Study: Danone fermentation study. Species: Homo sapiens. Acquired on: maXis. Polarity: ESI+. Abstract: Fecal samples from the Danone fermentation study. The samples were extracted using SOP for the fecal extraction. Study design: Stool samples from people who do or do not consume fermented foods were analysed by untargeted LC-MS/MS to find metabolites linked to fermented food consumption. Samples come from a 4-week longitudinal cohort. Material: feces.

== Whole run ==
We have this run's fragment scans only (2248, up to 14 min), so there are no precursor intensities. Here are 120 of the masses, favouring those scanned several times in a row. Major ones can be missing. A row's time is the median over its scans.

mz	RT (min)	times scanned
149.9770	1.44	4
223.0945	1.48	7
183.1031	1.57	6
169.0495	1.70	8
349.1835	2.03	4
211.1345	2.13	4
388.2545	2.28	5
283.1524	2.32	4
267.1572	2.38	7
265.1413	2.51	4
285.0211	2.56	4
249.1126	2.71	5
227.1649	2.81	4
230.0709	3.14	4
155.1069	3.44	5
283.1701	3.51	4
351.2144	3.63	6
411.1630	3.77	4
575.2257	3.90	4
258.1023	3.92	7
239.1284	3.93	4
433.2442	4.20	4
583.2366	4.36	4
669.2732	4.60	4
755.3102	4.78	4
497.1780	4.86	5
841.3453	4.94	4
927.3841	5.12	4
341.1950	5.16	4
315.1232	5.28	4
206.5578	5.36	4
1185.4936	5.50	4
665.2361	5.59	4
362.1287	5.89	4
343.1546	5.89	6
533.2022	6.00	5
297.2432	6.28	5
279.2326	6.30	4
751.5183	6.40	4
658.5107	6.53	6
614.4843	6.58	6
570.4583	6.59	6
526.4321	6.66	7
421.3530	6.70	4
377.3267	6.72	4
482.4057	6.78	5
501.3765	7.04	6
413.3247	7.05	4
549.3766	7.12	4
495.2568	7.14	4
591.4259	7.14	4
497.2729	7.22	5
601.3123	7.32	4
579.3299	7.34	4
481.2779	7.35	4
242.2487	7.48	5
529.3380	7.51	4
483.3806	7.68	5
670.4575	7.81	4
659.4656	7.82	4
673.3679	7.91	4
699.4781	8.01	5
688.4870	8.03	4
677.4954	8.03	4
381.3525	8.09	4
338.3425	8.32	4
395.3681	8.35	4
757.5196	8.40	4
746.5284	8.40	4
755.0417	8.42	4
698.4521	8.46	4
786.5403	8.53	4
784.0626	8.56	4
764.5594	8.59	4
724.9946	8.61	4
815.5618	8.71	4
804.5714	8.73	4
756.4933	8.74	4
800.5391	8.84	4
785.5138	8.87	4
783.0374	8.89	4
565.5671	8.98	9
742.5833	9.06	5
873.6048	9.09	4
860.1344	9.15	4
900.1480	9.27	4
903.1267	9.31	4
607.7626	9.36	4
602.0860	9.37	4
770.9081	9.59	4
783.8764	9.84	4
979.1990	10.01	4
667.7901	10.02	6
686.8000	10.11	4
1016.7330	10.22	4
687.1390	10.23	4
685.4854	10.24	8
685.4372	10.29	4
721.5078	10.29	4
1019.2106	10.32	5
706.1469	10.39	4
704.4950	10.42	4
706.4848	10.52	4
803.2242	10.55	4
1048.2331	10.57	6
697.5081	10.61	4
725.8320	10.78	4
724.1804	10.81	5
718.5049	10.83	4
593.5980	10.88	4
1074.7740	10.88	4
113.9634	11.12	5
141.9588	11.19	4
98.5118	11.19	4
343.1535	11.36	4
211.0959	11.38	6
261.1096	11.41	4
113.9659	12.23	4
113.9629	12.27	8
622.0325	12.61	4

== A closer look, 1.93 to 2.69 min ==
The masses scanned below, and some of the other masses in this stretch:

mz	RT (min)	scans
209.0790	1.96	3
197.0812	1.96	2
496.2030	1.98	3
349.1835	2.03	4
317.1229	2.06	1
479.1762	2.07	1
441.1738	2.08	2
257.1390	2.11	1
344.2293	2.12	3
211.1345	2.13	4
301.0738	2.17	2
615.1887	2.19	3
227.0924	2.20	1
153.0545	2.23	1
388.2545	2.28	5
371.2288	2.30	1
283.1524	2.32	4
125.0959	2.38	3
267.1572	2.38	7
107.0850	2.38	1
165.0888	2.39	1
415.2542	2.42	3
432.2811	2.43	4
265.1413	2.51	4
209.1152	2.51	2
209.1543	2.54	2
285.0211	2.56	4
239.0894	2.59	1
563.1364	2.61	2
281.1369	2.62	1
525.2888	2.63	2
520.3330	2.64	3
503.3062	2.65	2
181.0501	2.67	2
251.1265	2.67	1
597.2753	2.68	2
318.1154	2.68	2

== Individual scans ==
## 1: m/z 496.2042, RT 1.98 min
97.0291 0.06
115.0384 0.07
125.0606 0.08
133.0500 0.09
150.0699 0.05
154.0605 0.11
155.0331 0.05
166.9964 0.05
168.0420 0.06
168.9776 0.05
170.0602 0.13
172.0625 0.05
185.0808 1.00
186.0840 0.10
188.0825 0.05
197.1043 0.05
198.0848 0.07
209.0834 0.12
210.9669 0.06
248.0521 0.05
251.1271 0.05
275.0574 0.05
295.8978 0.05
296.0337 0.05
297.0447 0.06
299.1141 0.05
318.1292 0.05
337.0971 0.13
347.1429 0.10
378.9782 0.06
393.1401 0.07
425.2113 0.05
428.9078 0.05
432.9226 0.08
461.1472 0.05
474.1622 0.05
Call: Ion C20H34NO13+, likely [M+NH4]+ of C20H30O13; structure open. Confidence 0.81.
Peak formulas, by exact mass:
97.0291 C5H5O2+
115.0384 C5H7O3+
133.0500 C5H9O4+
155.0331 C7H7O4+
170.0602 C11H8NO+
185.0808 C9H13O4+
209.0834 C14H11NO+•
251.1271 C14H19O4+
297.0447 C9H13O11+
337.0971 C9H21O13+
393.1401 C16H25O11+

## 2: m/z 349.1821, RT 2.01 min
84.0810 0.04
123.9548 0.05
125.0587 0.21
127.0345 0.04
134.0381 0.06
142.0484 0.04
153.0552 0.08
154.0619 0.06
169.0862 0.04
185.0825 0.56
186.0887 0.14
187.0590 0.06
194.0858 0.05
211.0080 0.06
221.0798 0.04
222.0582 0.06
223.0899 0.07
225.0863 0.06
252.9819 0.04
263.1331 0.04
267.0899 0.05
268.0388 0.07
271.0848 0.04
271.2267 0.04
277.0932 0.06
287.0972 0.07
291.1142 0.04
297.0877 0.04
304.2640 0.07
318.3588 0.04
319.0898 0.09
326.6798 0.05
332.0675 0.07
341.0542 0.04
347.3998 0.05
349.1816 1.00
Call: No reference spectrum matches. No formula scored well. By mass alone: 153.0552 C8H9O3+, 84.0810 C5H10N+.

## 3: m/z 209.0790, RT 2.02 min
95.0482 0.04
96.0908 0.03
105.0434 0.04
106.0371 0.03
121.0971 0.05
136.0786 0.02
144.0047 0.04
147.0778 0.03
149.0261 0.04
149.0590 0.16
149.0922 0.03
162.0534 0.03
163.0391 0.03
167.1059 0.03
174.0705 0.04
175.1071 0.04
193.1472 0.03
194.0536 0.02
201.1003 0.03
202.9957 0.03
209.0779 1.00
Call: Tentative composition C9H14NaO4+. A better scan would help confirm this.

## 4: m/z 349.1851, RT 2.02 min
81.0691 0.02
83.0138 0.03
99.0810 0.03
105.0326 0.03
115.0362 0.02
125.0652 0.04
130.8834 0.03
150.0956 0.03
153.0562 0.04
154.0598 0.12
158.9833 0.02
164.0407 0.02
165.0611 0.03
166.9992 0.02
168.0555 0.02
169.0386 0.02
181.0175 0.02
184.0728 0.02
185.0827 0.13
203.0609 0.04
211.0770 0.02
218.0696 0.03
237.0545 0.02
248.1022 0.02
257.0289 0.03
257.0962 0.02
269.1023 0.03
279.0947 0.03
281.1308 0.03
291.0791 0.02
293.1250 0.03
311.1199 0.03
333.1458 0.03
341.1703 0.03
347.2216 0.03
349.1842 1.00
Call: Tentative composition C14H30NaO8+. Another ion of the same compound would help confirm this.

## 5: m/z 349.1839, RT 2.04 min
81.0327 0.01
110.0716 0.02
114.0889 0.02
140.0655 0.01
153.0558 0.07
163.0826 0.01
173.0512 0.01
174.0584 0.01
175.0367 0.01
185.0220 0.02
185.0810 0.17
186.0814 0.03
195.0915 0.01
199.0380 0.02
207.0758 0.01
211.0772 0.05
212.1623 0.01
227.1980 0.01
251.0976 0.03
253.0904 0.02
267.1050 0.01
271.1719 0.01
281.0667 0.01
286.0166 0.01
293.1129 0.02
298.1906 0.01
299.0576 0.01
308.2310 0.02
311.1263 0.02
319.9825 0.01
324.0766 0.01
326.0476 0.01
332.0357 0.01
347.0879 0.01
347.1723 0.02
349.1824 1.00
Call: Tentative composition C14H30NaO8+. Another ion of the same compound would help confirm this.

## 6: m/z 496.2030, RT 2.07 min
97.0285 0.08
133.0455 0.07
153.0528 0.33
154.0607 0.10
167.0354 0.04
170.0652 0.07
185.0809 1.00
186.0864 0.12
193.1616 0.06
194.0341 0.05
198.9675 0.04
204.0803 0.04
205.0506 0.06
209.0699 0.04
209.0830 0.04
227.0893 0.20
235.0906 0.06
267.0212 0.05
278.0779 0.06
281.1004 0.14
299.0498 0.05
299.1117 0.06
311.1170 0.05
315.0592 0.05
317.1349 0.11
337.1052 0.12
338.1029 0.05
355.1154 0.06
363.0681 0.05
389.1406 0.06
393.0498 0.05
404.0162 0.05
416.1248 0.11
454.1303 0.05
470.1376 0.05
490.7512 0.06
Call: Tentatively Kelampayoside A, COc1cc(OC2OC(COC3OCC(O)(CO)C3O)C(O)C(O)C2O)cc(OC)c1OC or a related isomer (C20H30O13, [M+NH4]+).

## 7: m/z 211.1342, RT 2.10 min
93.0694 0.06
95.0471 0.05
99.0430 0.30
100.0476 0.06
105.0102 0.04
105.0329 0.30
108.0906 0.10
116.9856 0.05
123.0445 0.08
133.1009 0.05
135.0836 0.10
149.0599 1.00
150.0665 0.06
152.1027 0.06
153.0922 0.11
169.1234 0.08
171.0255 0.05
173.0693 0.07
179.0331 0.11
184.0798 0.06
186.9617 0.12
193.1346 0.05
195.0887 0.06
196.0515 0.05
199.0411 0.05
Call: Ion C12H19O3+, likely [M+H]+ of C12H18O3; structure open. A better scan would help confirm this. Confidence 0.74.
Peak formulas, by exact mass:
93.0694 C7H9+
99.0430 C5H7O2+
105.0329 C7H5O+
123.0445 C7H7O2+ loss of C5H12O
133.1009 C10H13+ loss of C2H6O3
149.0599 C9H9O2+

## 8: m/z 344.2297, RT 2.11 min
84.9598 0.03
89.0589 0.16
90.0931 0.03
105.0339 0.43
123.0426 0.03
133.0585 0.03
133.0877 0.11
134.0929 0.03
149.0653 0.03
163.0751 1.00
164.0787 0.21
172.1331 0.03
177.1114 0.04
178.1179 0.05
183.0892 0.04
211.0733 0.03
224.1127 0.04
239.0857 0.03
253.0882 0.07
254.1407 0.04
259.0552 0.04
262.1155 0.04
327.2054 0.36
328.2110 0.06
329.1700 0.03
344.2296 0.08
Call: Tentatively heptaethylene glycol, OCCOCCOCCOCCOCCOCCOCCO (C14H30O8, [M+NH4]+). A better scan would help confirm this. Confidence 0.52.
Chance of each structure for C14H30O8 [M+NH4]+:
heptaethylene glycol, OCCOCCOCCOCCOCCOCCOCCO (52%)
something else (48%)
Peak formulas, by exact mass:
89.0589 C4H9O2+
105.0339 C7H5O+
163.0751 C10H11O2+
344.2296 precursor

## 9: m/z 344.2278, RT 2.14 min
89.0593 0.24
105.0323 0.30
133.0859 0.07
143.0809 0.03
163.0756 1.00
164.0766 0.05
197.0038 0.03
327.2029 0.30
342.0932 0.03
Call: Tentatively heptaethylene glycol, OCCOCCOCCOCCOCCOCCOCCO (C14H30O8, [M+NH4]+). A better scan would help confirm this. Confidence 0.52.
Chance of each structure for C14H30O8 [M+NH4]+:
heptaethylene glycol, OCCOCCOCCOCCOCCOCCOCCO (52%)
something else (48%)
Peak formulas, by exact mass:
89.0593 C4H9O2+
133.0859 C6H13O3+
163.0756 C10H11O2+

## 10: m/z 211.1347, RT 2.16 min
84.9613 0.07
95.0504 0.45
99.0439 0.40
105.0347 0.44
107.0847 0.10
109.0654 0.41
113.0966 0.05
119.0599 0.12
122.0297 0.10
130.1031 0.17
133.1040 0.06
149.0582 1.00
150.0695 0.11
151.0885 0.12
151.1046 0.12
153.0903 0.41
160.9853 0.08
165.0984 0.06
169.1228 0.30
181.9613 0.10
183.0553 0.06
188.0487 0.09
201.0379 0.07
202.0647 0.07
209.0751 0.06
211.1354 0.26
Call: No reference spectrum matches. No formula scored well. By mass alone: 169.1228 C10H17O2+, 113.0966 C7H13O+, 109.0654 C7H9O+.

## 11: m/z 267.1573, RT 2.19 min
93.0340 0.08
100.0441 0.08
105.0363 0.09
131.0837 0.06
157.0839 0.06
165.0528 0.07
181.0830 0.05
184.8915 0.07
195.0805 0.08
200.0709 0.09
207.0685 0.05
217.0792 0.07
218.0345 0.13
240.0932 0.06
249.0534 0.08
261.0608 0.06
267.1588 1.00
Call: Tentative composition C15H23O4+. A better scan would help confirm this.

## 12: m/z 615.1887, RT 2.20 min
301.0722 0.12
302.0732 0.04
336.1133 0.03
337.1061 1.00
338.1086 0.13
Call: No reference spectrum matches. No formula scored well.

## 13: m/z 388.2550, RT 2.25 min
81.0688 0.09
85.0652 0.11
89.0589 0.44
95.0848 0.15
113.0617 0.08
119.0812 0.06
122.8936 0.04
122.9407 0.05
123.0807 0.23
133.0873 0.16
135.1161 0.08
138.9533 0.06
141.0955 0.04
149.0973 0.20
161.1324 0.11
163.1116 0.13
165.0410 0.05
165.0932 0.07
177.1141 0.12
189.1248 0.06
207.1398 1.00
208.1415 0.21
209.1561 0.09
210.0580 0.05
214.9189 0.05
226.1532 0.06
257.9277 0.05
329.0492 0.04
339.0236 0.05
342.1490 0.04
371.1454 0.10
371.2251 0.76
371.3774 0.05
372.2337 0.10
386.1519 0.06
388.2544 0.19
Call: The ion is C16H38NO9+. Confidence 1.00.
Peak formulas, by exact mass:
81.0688 C6H9+
85.0652 C5H9O+
89.0589 C4H9O2+
95.0848 C7H11+
123.0807 C8H11O+
135.1161 C10H15+
161.1324 C12H17+
163.1116 C11H15O+
177.1141 C11H15NO+•
371.2251 C16H35O9+ loss of NH3
388.2544 precursor

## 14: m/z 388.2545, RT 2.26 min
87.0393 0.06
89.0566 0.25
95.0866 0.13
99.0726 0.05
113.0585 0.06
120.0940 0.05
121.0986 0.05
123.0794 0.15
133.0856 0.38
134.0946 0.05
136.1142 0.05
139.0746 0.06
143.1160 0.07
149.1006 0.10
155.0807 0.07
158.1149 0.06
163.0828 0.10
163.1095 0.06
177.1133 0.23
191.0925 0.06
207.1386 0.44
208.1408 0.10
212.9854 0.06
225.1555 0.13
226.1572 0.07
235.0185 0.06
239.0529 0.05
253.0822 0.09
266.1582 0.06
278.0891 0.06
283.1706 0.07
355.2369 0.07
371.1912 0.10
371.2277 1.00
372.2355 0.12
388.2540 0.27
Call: Likely Octaethylene glycol, OCCOCCOCCOCCOCCOCCOCCOCCO (C16H34O9, [M+NH4]+). A better scan would help confirm this. Confidence 0.78.
Chance of each structure for C16H34O9 [M+NH4]+:
Octaethylene glycol, OCCOCCOCCOCCOCCOCCOCCOCCO (78%)
something else (22%)
Peak formulas, by exact mass:
123.0794 C8H11O+
133.0856 C6H13O3+
139.0746 C8H11O2+
207.1386 C13H19O2+
371.2277 C16H35O9+ loss of NH3
388.2540 precursor

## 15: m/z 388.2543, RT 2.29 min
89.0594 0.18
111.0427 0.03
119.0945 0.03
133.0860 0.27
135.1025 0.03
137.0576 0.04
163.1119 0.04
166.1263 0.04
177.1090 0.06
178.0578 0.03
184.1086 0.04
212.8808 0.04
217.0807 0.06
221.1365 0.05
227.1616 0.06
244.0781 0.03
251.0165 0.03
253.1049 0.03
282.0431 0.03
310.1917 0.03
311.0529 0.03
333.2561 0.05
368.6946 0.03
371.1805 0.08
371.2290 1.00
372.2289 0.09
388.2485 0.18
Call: Likely Octaethylene glycol, OCCOCCOCCOCCOCCOCCOCCOCCO (C16H34O9, [M+NH4]+). A better scan would help confirm this. Confidence 0.78.
Chance of each structure for C16H34O9 [M+NH4]+:
Octaethylene glycol, OCCOCCOCCOCCOCCOCCOCCOCCO (78%)
something else (22%)
Peak formulas, by exact mass:
89.0594 C4H9O2+
133.0860 C6H13O3+
163.1119 C11H15O+
371.2290 C16H35O9+ loss of NH3

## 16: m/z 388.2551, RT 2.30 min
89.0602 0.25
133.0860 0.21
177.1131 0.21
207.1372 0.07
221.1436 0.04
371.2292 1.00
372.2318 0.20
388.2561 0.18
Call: Likely Octaethylene glycol, OCCOCCOCCOCCOCCOCCOCCOCCO (C16H34O9, [M+NH4]+). A better scan would help confirm this. Confidence 0.78.
Chance of each structure for C16H34O9 [M+NH4]+:
Octaethylene glycol, OCCOCCOCCOCCOCCOCCOCCOCCO (78%)
something else (22%)
Peak formulas, by exact mass:
89.0602 C4H9O2+
133.0860 C6H13O3+
207.1372 C13H19O2+
371.2292 C16H35O9+ loss of NH3
388.2561 precursor

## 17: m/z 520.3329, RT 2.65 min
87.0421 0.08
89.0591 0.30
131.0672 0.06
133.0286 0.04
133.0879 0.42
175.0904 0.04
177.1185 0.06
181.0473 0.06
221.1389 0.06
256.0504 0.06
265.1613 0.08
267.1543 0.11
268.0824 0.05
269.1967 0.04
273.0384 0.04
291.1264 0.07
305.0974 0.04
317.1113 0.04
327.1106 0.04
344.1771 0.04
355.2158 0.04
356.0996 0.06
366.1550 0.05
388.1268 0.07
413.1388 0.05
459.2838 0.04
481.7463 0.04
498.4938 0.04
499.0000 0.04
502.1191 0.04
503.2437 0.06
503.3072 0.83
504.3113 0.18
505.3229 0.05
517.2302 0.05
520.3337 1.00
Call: The ion is C22H50NO12+. Confidence 0.92.
Peak formulas, by exact mass:
89.0591 C4H9O2+
133.0286 C8H5O2+
221.1389 C10H21O5+
503.3072 C22H47O12+ loss of NH3
520.3337 precursor

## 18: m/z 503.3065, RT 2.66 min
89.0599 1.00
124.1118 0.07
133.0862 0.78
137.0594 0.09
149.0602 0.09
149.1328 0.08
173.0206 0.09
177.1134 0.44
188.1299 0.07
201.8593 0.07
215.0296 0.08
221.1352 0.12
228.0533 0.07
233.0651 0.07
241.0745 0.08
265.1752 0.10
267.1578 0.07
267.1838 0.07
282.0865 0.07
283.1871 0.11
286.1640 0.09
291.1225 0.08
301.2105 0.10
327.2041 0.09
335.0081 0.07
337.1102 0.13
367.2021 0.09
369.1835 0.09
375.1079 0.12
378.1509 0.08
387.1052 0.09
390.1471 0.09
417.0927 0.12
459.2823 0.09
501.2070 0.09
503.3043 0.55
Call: Likely undecaethylene glycol, OCCOCCOCCOCCOCCOCCOCCOCCOCCOCCOCCO (C22H46O12, [M+H]+). Confidence 0.83.
Chance of each structure for C22H46O12 [M+H]+:
undecaethylene glycol, OCCOCCOCCOCCOCCOCCOCCOCCOCCOCCOCCO (83%)
something else (17%)
Peak formulas, by exact mass:
89.0599 C4H9O2+
133.0862 C6H13O3+
137.0594 C8H9O2+
149.0602 C9H9O2+
149.1328 C11H17+
233.0651 C9H13O7+
267.1578 C15H23O4+
503.3043 precursor

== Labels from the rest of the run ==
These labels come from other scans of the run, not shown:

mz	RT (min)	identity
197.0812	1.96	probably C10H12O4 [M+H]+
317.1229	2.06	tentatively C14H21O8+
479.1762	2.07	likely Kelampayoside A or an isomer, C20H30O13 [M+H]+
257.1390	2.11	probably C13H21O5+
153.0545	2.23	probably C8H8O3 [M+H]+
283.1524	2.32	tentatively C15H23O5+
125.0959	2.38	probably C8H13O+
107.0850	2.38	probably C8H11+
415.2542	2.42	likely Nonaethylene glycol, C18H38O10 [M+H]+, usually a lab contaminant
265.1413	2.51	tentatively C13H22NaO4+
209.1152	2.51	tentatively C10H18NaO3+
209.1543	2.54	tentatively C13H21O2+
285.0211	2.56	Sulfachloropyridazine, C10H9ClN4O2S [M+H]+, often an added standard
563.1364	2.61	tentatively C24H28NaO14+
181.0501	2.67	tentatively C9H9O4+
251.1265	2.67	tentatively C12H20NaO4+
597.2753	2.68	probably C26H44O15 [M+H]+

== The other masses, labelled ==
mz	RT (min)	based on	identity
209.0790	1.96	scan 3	tentatively C9H14NaO4+
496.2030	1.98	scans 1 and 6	tentatively Kelampayoside A or an isomer, C20H30O13 [M+NH4]+
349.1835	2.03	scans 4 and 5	tentatively C14H30NaO8+
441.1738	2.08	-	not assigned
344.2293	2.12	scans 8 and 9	tentatively heptaethylene glycol, C14H30O8 [M+NH4]+, usually a lab contaminant
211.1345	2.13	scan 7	probably C12H18O3 [M+H]+
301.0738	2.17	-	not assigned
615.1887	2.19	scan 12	not assigned
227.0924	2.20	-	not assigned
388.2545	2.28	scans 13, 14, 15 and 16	likely Octaethylene glycol, C16H34O9 [M+NH4]+, usually a lab contaminant
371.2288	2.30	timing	probably [M+H]+ of the molecule that gives 388.2545 (likely Octaethylene glycol), usually a lab contaminant
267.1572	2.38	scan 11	tentatively C15H23O4+
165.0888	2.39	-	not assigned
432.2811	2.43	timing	probably [M+NH4]+ of the molecule that gives 415.2542 (likely Nonaethylene glycol), usually a lab contaminant
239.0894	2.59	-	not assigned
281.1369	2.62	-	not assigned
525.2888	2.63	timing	probably [M+Na]+ of the molecule that gives 503.3062 (likely undecaethylene glycol), usually a lab contaminant
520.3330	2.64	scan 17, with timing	probably [M+NH4]+ of the molecule that gives 503.3062 (likely undecaethylene glycol), usually a lab contaminant
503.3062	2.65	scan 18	likely undecaethylene glycol, C22H46O12 [M+H]+, usually a lab contaminant
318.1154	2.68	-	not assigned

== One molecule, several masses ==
- At 2.28 min, 2 masses probably come from one molecule, likely Octaethylene glycol (C16H34O9), usually a lab contaminant: 388.2545 [M+NH4]+ and 371.2288 [M+H]+.
- At 2.42 min, 2 masses probably come from one molecule, likely Nonaethylene glycol (C18H38O10), usually a lab contaminant: 415.2542 [M+H]+ and 432.2811 [M+NH4]+.
- At 2.65 min, 3 masses probably come from one molecule, likely undecaethylene glycol (C22H46O12), usually a lab contaminant: 503.3062 [M+H]+, 525.2888 [M+Na]+ and 520.3330 [M+NH4]+.